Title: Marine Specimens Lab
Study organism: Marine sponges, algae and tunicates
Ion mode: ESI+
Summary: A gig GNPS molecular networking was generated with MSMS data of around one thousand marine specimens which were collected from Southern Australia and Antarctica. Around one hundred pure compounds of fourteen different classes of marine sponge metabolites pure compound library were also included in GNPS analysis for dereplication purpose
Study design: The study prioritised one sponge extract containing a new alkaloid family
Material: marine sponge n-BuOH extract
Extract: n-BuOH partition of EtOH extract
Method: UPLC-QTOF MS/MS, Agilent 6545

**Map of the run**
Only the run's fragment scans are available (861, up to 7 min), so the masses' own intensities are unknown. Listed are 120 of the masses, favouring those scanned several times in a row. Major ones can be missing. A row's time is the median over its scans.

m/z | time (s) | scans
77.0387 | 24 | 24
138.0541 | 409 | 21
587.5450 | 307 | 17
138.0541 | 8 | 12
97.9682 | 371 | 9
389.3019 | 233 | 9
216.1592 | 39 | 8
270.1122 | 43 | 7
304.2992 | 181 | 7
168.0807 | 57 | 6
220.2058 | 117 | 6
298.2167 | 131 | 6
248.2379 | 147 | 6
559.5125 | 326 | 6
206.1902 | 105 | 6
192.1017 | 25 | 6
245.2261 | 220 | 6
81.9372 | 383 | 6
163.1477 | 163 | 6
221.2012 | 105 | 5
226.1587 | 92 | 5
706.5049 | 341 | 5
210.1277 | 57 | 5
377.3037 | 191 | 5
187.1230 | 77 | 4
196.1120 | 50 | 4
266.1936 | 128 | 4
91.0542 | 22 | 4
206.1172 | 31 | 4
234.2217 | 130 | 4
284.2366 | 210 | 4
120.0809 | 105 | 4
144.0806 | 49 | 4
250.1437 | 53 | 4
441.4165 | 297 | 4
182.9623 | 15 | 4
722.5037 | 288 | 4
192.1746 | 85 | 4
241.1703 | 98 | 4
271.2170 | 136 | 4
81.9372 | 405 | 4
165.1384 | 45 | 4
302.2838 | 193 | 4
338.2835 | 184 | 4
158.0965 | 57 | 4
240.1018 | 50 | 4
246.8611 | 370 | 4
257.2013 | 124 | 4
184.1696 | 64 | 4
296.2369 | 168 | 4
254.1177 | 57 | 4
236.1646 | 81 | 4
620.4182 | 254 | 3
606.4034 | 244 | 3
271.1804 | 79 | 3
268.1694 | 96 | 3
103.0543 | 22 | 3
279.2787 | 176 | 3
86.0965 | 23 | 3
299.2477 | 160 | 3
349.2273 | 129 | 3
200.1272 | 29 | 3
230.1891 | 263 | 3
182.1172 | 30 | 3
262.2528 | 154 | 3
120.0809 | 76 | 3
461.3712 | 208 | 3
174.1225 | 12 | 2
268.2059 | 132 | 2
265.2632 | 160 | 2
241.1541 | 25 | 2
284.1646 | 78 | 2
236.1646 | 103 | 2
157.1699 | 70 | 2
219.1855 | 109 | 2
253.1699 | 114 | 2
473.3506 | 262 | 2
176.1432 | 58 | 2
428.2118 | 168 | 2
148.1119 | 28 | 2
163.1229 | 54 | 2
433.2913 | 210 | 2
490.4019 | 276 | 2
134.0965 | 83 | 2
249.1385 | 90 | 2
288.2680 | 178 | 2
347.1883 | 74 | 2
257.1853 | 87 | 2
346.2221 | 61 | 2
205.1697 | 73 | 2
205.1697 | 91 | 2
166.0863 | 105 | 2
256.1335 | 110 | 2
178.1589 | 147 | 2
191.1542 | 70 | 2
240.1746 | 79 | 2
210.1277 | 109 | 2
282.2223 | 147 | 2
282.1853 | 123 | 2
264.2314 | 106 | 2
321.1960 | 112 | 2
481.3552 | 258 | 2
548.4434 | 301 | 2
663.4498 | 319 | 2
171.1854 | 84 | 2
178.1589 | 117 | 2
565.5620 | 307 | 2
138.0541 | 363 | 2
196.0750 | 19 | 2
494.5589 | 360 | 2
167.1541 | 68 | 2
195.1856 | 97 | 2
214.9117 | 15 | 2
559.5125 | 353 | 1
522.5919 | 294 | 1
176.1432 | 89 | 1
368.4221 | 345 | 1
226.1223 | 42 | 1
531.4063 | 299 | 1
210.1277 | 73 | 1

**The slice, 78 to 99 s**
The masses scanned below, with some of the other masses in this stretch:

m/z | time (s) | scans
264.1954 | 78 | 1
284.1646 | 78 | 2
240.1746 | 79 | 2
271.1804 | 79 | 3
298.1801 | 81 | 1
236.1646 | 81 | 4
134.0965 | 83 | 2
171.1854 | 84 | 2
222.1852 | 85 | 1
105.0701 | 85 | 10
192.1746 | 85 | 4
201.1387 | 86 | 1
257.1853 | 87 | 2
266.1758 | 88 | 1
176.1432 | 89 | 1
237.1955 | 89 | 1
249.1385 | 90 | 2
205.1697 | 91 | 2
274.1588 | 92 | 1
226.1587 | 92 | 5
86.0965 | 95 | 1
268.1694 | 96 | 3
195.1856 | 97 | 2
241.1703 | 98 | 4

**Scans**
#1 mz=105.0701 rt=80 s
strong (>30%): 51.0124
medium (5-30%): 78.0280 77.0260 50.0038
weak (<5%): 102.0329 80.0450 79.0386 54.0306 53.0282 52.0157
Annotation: Ion formula probably C8H9+. Some main peaks are unassigned, so the spectrum may be mixed.

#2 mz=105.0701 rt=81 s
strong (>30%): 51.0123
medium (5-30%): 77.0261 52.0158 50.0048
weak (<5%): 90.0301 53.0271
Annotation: Ion formula probably C8H9+. Some main peaks are unassigned, so the spectrum may be mixed.

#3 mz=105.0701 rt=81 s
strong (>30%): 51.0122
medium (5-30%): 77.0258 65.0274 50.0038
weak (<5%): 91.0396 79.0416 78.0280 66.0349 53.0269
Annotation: Ion formula probably C8H9+. Some main peaks are unassigned, so the spectrum may be mixed.

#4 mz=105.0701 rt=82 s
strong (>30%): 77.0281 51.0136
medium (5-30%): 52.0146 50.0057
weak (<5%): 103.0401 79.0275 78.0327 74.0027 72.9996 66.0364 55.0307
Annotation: Ion formula probably C8H9+. Some main peaks are unassigned, so the spectrum may be mixed.

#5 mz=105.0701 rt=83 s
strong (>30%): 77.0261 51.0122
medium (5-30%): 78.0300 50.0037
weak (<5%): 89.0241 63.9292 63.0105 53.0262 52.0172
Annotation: Ion formula probably C8H9+. Some main peaks are unassigned, so the spectrum may be mixed.

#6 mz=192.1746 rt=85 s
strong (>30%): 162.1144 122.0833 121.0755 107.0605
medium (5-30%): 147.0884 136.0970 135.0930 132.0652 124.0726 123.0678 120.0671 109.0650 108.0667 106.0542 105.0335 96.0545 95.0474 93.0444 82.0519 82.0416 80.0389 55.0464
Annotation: Composition C13H22N+; not identified further. This scan alone may not settle the call. Some main peaks are unassigned, so the spectrum may be mixed.

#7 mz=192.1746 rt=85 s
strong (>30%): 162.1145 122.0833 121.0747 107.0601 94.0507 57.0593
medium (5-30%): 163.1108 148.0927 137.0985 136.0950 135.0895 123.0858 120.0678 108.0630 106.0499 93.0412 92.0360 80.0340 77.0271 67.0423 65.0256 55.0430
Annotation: Composition C13H22N+; not identified further. This scan alone may not settle the call. Some main peaks are unassigned, so the spectrum may be mixed.

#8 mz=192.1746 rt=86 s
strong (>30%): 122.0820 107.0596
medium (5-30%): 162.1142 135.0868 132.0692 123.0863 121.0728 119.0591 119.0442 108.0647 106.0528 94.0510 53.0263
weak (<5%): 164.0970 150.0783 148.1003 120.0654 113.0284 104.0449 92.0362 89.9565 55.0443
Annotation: Composition C13H22N+; not identified further. This scan alone may not settle the call. Some main peaks are unassigned, so the spectrum may be mixed.

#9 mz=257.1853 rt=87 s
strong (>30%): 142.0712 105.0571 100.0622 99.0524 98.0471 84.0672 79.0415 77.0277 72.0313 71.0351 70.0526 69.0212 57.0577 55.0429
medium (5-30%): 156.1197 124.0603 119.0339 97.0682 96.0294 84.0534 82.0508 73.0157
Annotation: Candidate ion formulas, none certain: C13H25N2O3+, score 0.21. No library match.

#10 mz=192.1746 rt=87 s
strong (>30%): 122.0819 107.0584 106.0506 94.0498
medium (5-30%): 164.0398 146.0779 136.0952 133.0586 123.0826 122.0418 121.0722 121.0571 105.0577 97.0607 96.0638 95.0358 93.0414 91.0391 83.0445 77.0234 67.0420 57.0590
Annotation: Composition C13H22N+; not identified further. This scan alone may not settle the call. Some main peaks are unassigned, so the spectrum may be mixed.

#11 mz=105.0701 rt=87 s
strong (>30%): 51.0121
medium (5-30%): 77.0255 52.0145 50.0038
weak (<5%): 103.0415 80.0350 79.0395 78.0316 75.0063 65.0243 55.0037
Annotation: Ion formula probably C8H9+. Some main peaks are unassigned, so the spectrum may be mixed.

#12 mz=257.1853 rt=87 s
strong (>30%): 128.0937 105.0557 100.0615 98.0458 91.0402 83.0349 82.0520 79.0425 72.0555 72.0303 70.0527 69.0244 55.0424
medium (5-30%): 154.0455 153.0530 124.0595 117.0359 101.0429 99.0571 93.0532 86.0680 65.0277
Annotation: By mass alone: 93.0532 C3H9O3+. No formula scored well. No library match.

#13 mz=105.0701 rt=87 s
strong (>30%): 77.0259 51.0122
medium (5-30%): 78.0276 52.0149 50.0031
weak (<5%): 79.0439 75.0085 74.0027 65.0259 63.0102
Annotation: Ion formula probably C8H9+. Some main peaks are unassigned, so the spectrum may be mixed.

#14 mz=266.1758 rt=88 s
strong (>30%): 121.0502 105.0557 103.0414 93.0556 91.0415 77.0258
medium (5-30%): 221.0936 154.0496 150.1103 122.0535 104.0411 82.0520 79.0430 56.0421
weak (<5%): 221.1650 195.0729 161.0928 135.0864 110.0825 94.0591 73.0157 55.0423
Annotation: Ion formula probably C15H24NO3+. This scan alone may not settle the call.
Peaks: m/z 154.0496 C7H8NO3+; m/z 105.0557 C4H9O3+; m/z 93.0556 C3H9O3+

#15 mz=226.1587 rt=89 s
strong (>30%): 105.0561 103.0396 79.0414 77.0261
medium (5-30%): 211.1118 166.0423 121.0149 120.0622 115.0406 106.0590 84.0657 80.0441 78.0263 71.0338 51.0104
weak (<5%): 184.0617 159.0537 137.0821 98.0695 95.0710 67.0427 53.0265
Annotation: Ion formula probably C16H20N+.

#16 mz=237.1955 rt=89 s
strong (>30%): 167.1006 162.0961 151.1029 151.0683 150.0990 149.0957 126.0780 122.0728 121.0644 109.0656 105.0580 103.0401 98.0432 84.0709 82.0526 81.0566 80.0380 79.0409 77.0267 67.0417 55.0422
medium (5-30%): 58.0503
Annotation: No formula scored well. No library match.

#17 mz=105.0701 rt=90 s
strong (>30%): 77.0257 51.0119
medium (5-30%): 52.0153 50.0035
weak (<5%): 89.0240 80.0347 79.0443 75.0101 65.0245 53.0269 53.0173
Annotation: Ion formula probably C8H9+. Some main peaks are unassigned, so the spectrum may be mixed.

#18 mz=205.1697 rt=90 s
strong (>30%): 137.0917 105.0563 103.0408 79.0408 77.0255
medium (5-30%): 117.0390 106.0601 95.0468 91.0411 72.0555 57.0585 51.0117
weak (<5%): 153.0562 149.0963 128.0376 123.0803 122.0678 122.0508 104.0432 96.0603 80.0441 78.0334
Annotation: Candidate ion formulas, none certain: C13H21N2+, score 0.57. If right, neutral C13H20N2, [M+H]+. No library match.

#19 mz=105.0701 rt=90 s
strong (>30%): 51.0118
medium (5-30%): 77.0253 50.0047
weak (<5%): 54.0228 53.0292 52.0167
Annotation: Ion formula probably C8H9+. Some main peaks are unassigned, so the spectrum may be mixed.

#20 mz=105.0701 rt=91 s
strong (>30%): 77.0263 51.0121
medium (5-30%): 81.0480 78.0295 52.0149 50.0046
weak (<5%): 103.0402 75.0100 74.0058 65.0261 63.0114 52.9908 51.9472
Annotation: Ion formula probably C8H9+. Some main peaks are unassigned, so the spectrum may be mixed.

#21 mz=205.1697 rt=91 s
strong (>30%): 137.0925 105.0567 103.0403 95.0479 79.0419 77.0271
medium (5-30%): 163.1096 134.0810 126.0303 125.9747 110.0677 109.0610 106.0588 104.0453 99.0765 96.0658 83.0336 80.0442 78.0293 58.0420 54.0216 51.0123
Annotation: Candidate ion formulas, none certain: C13H21N2+, score 0.24. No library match.

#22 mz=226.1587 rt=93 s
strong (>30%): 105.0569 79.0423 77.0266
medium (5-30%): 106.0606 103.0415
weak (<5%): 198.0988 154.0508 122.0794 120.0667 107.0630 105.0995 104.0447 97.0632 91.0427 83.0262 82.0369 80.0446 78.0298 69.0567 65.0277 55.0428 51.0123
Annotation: Ion formula probably C16H20N+.

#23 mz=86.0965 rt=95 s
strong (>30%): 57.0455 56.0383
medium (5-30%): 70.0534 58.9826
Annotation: Composition C5H12N+; not identified further. This scan alone may not settle the call. Some main peaks are unassigned, so the spectrum may be mixed.

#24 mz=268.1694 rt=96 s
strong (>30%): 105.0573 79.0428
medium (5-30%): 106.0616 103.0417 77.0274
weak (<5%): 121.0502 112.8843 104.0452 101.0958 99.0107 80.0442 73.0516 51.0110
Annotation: Ion formula probably C18H22NO+.

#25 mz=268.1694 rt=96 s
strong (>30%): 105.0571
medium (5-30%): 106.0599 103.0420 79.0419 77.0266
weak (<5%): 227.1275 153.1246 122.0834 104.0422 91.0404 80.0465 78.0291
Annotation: Ion formula probably C18H22NO+.

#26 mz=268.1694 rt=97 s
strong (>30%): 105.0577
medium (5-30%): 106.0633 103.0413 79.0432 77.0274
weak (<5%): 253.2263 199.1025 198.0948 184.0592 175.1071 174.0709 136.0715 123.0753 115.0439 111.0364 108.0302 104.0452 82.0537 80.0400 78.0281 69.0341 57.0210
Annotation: Likely formula C18H21NO ([M+H]+, ion C18H22NO+). This scan alone may not settle the call.

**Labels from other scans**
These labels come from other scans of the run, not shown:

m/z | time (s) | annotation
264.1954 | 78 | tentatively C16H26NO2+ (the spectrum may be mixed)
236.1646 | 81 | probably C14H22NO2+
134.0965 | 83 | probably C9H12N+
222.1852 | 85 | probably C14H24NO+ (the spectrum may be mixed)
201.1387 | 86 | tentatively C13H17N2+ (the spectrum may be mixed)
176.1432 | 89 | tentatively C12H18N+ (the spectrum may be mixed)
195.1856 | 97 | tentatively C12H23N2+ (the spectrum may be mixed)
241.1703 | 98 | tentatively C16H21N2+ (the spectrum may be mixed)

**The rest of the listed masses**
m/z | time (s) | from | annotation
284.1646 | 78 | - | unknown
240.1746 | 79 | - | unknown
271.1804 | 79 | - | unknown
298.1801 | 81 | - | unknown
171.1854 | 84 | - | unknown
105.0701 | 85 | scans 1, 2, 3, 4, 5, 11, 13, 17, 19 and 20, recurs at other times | tentatively C8H9+ (the spectrum may be mixed) (perhaps background, or a peak's tail)
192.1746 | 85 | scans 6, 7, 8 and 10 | probably C13H22N+ (the spectrum may be mixed)
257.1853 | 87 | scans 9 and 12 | unknown
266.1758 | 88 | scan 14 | tentatively C15H24NO3+
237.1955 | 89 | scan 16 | unknown
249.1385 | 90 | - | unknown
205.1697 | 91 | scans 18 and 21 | unknown
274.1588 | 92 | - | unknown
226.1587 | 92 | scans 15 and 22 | tentatively C16H20N+
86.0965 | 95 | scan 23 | probably C5H12N+ (the spectrum may be mixed)
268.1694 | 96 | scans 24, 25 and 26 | probably C18H21NO [M+H]+